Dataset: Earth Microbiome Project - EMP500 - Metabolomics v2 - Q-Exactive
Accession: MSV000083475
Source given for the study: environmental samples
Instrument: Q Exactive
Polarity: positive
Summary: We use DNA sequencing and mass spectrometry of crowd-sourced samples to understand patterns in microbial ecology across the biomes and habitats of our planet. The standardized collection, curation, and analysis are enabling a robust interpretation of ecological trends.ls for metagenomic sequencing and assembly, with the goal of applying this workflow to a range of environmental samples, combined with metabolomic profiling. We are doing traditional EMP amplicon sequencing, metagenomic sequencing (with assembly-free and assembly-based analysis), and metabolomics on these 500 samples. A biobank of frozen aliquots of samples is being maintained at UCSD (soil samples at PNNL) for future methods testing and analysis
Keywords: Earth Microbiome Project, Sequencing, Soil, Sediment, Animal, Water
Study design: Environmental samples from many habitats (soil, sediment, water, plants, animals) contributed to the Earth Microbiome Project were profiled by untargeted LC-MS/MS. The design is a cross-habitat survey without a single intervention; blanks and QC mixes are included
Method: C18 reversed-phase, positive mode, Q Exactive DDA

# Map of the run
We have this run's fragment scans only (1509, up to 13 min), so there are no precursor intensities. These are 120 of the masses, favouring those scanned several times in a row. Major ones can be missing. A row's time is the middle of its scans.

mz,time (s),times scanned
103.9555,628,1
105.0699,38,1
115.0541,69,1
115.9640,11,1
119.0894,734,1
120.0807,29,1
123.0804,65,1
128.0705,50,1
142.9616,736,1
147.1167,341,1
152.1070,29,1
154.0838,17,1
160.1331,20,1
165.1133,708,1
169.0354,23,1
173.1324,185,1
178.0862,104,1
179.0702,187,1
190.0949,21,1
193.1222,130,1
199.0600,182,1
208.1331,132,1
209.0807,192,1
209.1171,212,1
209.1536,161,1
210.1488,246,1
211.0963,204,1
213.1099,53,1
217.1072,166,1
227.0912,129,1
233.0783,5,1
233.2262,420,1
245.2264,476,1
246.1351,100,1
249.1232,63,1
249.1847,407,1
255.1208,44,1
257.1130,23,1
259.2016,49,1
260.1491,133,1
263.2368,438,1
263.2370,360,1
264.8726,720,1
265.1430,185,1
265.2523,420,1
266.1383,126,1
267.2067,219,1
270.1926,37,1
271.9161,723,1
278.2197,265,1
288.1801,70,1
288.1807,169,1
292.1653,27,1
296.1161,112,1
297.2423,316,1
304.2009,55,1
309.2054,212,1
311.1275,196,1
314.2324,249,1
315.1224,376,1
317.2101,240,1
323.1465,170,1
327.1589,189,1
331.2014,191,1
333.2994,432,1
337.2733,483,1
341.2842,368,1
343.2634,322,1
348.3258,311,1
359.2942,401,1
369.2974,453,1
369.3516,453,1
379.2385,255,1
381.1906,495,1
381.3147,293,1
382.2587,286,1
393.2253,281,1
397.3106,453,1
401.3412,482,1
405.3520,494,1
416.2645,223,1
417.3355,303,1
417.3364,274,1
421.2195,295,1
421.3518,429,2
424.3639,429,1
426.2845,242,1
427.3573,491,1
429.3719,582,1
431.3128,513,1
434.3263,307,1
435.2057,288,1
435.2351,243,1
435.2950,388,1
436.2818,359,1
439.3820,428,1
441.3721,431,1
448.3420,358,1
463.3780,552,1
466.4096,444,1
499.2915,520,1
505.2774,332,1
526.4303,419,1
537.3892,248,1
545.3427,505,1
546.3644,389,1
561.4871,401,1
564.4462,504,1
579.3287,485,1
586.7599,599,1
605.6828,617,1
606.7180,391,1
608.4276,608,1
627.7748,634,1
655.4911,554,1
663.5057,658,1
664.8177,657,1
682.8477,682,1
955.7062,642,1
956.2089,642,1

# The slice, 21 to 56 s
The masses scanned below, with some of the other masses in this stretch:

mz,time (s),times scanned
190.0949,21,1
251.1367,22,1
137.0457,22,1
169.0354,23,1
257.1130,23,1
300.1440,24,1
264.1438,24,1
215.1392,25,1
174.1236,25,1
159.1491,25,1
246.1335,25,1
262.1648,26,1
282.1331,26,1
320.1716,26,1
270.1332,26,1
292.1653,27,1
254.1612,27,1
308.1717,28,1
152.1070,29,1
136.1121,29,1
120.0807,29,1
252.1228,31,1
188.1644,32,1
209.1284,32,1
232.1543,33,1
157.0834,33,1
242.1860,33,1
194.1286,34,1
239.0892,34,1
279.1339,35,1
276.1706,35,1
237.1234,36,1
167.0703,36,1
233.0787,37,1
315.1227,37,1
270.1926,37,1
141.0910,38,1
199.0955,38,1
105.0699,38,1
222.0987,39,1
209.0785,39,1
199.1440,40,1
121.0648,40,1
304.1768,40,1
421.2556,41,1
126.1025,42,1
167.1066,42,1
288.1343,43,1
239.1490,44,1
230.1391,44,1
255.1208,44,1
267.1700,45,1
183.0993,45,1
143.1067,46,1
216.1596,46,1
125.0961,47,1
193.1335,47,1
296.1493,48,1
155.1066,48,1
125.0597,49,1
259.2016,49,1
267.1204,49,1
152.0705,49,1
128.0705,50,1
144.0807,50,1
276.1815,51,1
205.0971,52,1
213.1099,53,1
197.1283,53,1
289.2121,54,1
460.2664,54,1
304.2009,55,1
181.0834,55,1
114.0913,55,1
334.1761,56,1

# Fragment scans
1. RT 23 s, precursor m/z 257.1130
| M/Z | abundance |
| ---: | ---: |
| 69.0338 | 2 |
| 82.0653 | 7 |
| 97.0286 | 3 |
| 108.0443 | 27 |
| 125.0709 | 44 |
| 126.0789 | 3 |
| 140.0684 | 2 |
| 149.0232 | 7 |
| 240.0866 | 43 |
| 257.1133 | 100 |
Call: Precursor loses NH3 to 240.0866, C5H8O4 to 125.0709. Fragment formulas: 240.0866 C11H14NO5+, 125.0709 C6H9N2O+, 108.0443 C6H6NO+. [M+H]+ of C11H16N2O5; best candidate, uncertain: 1-(beta-Ribofuranosyl)-1,4-dihydronicotinamide, NC(=O)C1=CN(C2OC(CO)C(O)C2O)C=CC1.
Ranked candidates for C11H16N2O5 [M+H]+:
- 1-(beta-Ribofuranosyl)-1,4-dihydronicotinamide, NC(=O)C1=CN(C2OC(CO)C(O)C2O)C=CC1, p=0.58
- NC(=O)C1=CN(C2(O)COC(CO)C2O)C=CC1, p=0.03
- other, p=0.39

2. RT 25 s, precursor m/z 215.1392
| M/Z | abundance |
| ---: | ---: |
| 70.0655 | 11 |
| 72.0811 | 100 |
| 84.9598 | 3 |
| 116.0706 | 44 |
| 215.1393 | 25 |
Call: Assigned product ions: 116.0706 C5H10NO2+, 72.0811 C4H10N+. [M+H]+ of C10H18N2O3; probably Valylproline, CC(C)C(N)C(=O)N1CCCC1C(=O)O or a near isomer.

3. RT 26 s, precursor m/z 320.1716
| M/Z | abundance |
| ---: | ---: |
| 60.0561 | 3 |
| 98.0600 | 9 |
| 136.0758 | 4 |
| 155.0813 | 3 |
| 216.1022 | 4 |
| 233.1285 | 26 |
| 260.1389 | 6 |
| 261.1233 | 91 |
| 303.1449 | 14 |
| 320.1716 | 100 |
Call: Precursor loses NH3 to 303.1449. Peaks explained: 261.1233 C14H17N2O3+, 233.1285 C13H17N2O2+. [M+H]+ of C15H21N5O3; probably N=C(N)NCCCC1NC(=O)C(Cc2ccc(O)cc2)NC1=O or a near isomer.

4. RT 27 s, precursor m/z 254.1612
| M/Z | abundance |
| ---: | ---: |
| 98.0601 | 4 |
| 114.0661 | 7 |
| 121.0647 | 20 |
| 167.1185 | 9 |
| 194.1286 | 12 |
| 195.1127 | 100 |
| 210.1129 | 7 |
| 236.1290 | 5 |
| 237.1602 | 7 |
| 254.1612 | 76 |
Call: Peaks explained: 195.1127 C10H15N2O2+, 194.1286 C10H16N3O+, 167.1185 C9H15N2O+, 121.0647 C8H9O+, 114.0661 C4H8N3O+, 98.0601 C5H8NO+. Tentatively Verpacamide A, NC(N)=NCCCC1NC(=O)C2CCCN2C1=O or a related isomer (C11H19N5O2, [M+H]+).

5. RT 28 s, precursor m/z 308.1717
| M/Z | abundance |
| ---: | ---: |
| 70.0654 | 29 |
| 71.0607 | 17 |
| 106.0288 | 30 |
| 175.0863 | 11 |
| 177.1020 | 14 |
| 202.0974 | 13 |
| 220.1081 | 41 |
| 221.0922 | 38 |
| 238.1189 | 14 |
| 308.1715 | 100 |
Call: Peaks explained: 221.0922 C11H13N2O3+, 220.1081 C11H14N3O2+, 106.0288 C6H4NO+. Ion formula probably C14H22N5O3+.

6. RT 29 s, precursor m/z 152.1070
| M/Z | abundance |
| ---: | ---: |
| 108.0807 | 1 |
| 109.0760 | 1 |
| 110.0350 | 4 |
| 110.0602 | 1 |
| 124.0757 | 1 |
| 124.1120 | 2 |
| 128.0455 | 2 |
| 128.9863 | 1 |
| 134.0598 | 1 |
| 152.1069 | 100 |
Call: Precursor loses CO to 124.1120, C2H4 to 124.0757, C3H6 to 110.0602. Ion formula C9H14NO+; adduct and structure open. A better scan would help confirm this.

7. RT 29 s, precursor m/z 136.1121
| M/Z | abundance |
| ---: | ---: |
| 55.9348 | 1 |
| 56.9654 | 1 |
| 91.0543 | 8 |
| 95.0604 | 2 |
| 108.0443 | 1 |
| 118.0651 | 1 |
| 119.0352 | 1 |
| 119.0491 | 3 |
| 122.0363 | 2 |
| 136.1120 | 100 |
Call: Precursor loses C2H7N to 91.0543. Ion formula C9H14N+; adduct and structure open.

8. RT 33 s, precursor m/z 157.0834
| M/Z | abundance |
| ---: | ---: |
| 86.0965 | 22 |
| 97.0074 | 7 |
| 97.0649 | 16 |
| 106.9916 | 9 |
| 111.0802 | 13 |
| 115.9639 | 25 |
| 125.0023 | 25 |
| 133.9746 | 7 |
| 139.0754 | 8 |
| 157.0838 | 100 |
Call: No confident formula. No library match.

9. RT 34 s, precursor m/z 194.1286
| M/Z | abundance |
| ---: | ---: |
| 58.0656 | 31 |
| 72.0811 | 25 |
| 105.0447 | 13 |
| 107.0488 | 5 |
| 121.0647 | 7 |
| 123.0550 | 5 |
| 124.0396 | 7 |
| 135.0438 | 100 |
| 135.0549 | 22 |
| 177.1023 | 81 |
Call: Precursor loses NH3 to 177.1023, C3H9N to 135.0549. Assigned product ions: 177.1023 C10H13N2O+, 72.0811 C4H10N+, 58.0656 C3H8N+. C10H16N3O+; most likely C10H15N3O as [M+H]+. No structure assigned.
Ranked candidates for C10H15N3O [M+H]+:
- N-(4-aminobutyl)pyridine-2-carboxamide, NCCCCNC(=O)c1ccccn1, p=0.09
- N-(4-aminobutyl)pyridine-3-carboxamide, NCCCCNC(=O)c1cccnc1 (in silico), p=0.03
- other, p=0.88

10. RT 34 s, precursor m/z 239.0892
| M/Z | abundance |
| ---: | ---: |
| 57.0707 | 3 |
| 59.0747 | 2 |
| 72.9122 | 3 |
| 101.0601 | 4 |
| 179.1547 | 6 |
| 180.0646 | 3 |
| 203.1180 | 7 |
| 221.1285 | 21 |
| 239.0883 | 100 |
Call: Ion formula probably C10H16NaO5+. A better scan would help confirm this.

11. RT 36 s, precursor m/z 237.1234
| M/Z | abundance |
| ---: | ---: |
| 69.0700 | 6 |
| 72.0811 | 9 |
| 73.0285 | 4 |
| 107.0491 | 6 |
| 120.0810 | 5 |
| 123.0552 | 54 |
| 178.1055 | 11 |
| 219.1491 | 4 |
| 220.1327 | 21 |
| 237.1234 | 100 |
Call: C12H17N2O3+; most likely C12H16N2O3 as [M+H]+. No structure assigned. A better scan would help confirm this.

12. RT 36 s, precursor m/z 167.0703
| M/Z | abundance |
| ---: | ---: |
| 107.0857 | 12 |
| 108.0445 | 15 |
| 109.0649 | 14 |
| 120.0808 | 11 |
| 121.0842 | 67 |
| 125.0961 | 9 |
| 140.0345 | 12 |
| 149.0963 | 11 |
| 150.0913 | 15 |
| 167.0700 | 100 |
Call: Low-mass fragments fit 109.0649 C7H9O+, 108.0445 C6H6NO+, 107.0857 C8H11+. No confident formula. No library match.

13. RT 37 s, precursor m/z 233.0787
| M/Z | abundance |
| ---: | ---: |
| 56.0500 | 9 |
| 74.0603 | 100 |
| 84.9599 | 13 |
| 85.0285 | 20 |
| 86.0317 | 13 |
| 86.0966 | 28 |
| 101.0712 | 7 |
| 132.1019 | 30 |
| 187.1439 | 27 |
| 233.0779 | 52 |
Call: Low-mass fragments fit 101.0712 C4H9N2O+, 86.0966 C5H12N+, 85.0285 C4H5O2+, 74.0603 C3H8NO+, 56.0500 C3H6N+. Possible markers: 86.0966 (leucine or isoleucine immonium). No confident formula. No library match.

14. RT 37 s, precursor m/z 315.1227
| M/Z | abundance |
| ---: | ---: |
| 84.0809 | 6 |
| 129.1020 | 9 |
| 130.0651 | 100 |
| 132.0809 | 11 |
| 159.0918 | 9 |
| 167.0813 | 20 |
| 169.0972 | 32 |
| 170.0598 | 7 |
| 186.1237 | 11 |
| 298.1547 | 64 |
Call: Ion formula C18H19O5+; adduct and structure open. A better scan would help confirm this. Much of the strong signal is not assigned to this ion.

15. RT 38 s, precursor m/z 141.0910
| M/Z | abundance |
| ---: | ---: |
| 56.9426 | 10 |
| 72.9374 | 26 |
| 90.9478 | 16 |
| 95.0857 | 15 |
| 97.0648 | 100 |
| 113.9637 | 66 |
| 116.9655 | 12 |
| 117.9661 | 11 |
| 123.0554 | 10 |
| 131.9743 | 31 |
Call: Precursor loses CH2O2 to 95.0857. Ion formula C8H13O2+; adduct and structure open. Much of the strong signal is not assigned to this ion.

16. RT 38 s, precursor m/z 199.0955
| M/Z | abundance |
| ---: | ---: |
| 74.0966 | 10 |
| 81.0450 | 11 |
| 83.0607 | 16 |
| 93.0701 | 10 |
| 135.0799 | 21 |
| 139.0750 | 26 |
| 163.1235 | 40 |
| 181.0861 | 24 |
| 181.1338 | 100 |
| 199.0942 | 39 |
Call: Precursor loses H2O to 181.0861, C2H4O2 to 139.0750, CH2O2 + H2O to 135.0799. Ion formula C10H15O4+; adduct and structure open. A better scan would help confirm this.

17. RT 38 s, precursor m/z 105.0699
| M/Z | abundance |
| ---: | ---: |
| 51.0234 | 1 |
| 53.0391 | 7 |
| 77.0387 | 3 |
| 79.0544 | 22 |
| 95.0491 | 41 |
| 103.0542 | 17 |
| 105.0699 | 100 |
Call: Ion formula C8H9+; adduct and structure open.

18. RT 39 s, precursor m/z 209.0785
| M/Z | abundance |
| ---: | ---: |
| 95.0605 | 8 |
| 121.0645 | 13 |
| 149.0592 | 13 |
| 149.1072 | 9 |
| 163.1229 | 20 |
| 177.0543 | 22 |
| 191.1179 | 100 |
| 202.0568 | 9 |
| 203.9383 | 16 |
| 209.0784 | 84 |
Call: Ion formula probably C9H14NaO4+. This ion alone may not settle the call.

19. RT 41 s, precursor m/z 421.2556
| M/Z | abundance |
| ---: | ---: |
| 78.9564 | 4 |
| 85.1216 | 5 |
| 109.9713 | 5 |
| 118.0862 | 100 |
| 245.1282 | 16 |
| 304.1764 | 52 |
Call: Low-mass fragments fit 118.0862 C5H12NO2+. No confident formula. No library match.

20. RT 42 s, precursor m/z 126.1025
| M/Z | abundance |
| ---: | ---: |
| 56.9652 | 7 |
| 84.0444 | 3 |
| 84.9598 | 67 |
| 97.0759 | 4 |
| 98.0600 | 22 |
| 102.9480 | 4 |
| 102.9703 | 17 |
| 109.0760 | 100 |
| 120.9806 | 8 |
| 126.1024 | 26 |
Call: Precursor loses NH3 to 109.0760. Ion formula C6H12N3+; adduct and structure open. A better scan would help confirm this.

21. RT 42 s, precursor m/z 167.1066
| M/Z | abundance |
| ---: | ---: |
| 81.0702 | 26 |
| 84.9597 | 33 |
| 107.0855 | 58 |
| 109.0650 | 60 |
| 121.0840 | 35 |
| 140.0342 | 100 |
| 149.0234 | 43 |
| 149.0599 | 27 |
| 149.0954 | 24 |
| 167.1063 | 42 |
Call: Precursor loses H2O to 149.0954, C2H4O2 to 107.0855. Fragments: 109.0650 C7H9O+, 107.0855 C8H11+. C10H15O2+; most likely C10H14O2 as [M+H]+. No structure assigned.

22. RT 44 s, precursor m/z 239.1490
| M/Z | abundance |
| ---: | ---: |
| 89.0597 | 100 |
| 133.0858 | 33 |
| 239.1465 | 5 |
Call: Likely pentaethylene glycol, OCCOCCOCCOCCOCCO (C10H22O6, [M+H]+).
Ranked candidates for C10H22O6 [M+H]+:
- pentaethylene glycol, OCCOCCOCCOCCOCCO, p=0.90
- other, p=0.10

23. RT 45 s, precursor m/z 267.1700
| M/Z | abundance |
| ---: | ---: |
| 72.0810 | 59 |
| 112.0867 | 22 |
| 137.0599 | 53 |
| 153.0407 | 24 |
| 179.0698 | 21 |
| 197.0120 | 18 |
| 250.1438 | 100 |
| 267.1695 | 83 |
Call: Precursor loses NH3 to 250.1438. Fragment formulas: 250.1438 C14H20NO3+, 179.0698 C10H11O3+, 137.0599 C8H9O2+, 72.0810 C4H10N+. [M+H]+ of C14H22N2O3; best candidate, uncertain: COc1cc(CCC(=O)NCCCCN)ccc1O.
Ranked candidates for C14H22N2O3 [M+H]+:
- COc1cc(CCC(=O)NCCCCN)ccc1O, p=0.67
- other, p=0.33

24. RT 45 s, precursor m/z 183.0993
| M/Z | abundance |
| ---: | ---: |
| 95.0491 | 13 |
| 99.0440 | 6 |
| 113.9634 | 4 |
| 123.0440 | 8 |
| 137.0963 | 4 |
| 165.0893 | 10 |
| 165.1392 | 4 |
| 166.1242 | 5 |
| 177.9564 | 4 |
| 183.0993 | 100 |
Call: Reads as inorganic or metal-containing ion. A better scan would help confirm this.

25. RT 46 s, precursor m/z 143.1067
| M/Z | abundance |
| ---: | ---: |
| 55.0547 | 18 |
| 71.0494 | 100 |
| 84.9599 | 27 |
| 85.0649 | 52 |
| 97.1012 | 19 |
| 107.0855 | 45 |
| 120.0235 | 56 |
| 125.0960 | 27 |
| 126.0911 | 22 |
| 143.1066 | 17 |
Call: Precursor loses H2O to 125.0960, 2 H2O to 107.0855, CH2O2 to 97.1012. Assigned ions: 107.0855 C8H11+, 85.0649 C5H9O+, 71.0494 C4H7O+. C8H15O2+; most likely C8H14O2 as [M+H]+. No structure assigned.

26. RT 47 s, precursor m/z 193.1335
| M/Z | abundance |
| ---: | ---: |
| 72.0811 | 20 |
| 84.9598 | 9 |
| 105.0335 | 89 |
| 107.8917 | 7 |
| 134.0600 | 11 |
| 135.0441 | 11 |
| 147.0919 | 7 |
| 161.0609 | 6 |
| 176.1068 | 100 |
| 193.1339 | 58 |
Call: Precursor loses NH3 to 176.1068, C3H9N to 134.0600. Assigned ions: 176.1068 C11H14NO+, 105.0335 C7H5O+. [M+H]+ of C11H16N2O; best candidate, uncertain: Aminobutyl benzamide, NCCCCNC(=O)c1ccccc1.
Ranked candidates for C11H16N2O [M+H]+:
- Aminobutyl benzamide, NCCCCNC(=O)c1ccccc1, p=0.67
- other, p=0.33

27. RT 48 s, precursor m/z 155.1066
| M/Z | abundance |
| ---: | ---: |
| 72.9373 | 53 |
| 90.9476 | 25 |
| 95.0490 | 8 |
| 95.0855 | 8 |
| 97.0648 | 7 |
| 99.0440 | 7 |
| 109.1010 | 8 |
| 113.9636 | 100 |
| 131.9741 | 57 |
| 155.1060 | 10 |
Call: C9H15O2+; most likely C9H14O2 as [M+H]+. No structure assigned. Much of the strong signal is not assigned to this ion.

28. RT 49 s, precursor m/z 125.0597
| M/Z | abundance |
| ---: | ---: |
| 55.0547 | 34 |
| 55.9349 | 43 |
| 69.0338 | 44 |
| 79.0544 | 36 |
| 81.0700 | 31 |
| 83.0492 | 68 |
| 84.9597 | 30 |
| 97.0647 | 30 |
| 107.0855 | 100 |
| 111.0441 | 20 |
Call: Precursor loses CO to 97.0647, C2H2O to 83.0492, CO2 to 81.0700, CH2O2 to 79.0544. Assigned product ions: 97.0647 C6H9O+, 83.0492 C5H7O+, 81.0700 C6H9+, 79.0544 C6H7+, 69.0338 C4H5O+, 55.0547 C4H7+. C7H9O2+; most likely C7H8O2 as [M+H]+. No structure assigned.

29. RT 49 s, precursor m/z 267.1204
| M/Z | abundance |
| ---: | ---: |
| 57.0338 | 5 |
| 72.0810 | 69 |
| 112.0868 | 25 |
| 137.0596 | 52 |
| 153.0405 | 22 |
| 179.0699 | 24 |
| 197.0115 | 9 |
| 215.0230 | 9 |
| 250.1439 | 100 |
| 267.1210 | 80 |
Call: Ion formula probably C12H20NaO5+. This ion alone may not settle the call.

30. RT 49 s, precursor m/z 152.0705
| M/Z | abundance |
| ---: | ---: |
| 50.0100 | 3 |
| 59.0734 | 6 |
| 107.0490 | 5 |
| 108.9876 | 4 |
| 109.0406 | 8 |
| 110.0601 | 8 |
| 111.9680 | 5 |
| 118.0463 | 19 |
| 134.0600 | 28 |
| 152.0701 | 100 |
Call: Precursor loses H2O to 134.0600, C2H2O to 110.0601, CH3NO to 107.0490. Assigned product ions: 134.0600 C8H8NO+, 110.0601 C6H8NO+. C8H10NO2+; most likely C8H9NO2 as [M+H]+. No structure assigned.

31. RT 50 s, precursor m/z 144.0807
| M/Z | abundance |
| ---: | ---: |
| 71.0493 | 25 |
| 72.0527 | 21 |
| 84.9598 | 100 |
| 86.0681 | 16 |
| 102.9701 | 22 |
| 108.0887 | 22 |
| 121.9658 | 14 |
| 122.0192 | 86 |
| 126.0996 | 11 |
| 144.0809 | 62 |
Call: Ion formula probably C10H10N+. A better scan would help confirm this. Much of the strong signal is not assigned to this ion.

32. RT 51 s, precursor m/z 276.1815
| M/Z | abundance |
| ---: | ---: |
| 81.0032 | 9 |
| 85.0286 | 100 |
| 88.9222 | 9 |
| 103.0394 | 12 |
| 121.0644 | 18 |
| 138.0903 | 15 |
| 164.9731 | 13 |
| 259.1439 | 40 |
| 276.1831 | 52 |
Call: Low-mass fragments fit 103.0394 C4H7O3+, 85.0286 C4H5O2+. No confident formula. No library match.

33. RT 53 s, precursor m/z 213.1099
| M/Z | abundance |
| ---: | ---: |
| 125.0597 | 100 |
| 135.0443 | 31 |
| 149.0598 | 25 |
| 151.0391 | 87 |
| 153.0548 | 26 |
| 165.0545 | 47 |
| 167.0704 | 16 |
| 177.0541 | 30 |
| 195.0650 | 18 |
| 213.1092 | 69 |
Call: Low-mass fragments fit 167.0704 C9H11O3+, 153.0548 C8H9O3+. No confident formula. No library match.

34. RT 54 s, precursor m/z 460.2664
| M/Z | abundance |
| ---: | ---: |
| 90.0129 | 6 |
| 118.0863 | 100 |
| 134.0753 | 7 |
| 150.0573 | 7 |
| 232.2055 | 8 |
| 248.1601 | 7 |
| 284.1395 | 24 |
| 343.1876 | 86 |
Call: Ion formula probably C22H34N7O4+. This ion alone may not settle the call.

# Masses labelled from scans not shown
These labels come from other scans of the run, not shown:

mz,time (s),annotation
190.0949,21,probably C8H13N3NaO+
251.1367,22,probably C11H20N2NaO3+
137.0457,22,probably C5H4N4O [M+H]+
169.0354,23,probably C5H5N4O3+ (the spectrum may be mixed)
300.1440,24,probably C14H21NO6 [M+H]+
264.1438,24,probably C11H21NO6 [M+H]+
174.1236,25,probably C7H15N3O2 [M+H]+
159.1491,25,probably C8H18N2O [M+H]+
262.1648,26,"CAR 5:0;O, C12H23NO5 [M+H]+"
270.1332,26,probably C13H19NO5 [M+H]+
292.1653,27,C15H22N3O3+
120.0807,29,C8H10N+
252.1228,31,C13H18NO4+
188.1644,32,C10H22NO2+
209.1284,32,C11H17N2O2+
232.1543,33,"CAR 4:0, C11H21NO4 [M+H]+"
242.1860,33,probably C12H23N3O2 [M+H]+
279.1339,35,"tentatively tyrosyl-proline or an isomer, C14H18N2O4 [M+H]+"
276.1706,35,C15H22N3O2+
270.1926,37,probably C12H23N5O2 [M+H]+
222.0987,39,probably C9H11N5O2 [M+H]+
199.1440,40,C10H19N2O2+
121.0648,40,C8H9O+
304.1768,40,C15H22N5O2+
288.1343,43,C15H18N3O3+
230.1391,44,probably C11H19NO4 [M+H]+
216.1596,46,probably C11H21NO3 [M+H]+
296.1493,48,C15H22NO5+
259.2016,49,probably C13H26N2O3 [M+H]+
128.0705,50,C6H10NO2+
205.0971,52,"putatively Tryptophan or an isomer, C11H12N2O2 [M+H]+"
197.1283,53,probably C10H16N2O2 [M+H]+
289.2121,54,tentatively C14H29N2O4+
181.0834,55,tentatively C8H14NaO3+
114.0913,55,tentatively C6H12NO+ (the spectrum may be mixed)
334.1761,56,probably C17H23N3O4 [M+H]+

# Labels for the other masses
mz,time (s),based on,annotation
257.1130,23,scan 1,"tentatively 1-(beta-Ribofuranosyl)-1,4-dihydronicotinamide, C11H16N2O5 [M+H]+"
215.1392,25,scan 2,"likely Valylproline or an isomer, C10H18N2O3 [M+H]+"
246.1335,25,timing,probably [M+H-H2O]+ of the molecule that gives 264.1438 (C11H21NO6)
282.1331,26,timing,probably [M+H-H2O]+ of the molecule that gives 300.1440 (C14H21NO6)
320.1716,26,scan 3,"likely N=C(N)NCCCC1NC(=O)C(Cc2ccc(O)cc2)NC1=O or an isomer, C15H21N5O3 [M+H]+"
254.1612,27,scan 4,"tentatively Verpacamide A or an isomer, C11H19N5O2 [M+H]+"
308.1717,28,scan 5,tentatively C14H22N5O3+
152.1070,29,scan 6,probably C9H14NO+
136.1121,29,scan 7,probably C9H14N+
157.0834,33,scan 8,no label
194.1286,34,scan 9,probably C10H15N3O [M+H]+
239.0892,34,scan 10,tentatively C10H16NaO5+
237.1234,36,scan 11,probably C12H16N2O3 [M+H]+
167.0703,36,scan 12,no label
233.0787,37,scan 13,no label
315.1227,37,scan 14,probably C18H19O5+ (the spectrum may be mixed)
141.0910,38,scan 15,probably C8H13O2+ (the spectrum may be mixed)
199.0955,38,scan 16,probably C10H15O4+
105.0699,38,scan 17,probably C8H9+
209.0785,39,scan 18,tentatively C9H14NaO4+
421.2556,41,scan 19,no label
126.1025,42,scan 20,probably C6H12N3+
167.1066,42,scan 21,probably C10H14O2 [M+H]+
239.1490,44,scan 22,"likely pentaethylene glycol, C10H22O6 [M+H]+, usually a lab contaminant"
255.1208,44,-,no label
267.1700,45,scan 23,"tentatively COc1cc(CCC(=O)NCCCCN)ccc1O, C14H22N2O3 [M+H]+"
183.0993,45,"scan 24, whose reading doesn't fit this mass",no label
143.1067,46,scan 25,probably C8H14O2 [M+H]+
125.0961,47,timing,probably [M+H-H2O]+ of the molecule that gives 143.1067 (C8H14O2)
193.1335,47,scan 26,"tentatively Aminobutyl benzamide, C11H16N2O [M+H]+"
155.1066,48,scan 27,probably C9H14O2 [M+H]+ (the spectrum may be mixed)
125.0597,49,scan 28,probably C7H8O2 [M+H]+
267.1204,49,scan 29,tentatively C12H20NaO5+
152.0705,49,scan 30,probably C8H9NO2 [M+H]+
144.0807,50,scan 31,tentatively C10H10N+ (the spectrum may be mixed)
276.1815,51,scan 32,no label
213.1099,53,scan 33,no label
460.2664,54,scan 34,tentatively C22H34N7O4+
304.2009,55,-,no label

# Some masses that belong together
- At 24 s, 2 masses probably come from one molecule, C14H21NO6: 300.1440 [M+H]+ and 282.1331 [M+H-H2O]+.
- At 24 s, 2 masses probably come from one molecule, C11H21NO6: 264.1438 [M+H]+ and 246.1335 [M+H-H2O]+.
- At 46 s, 2 masses probably come from one molecule, C8H14O2: 143.1067 [M+H]+ and 125.0961 [M+H-H2O]+.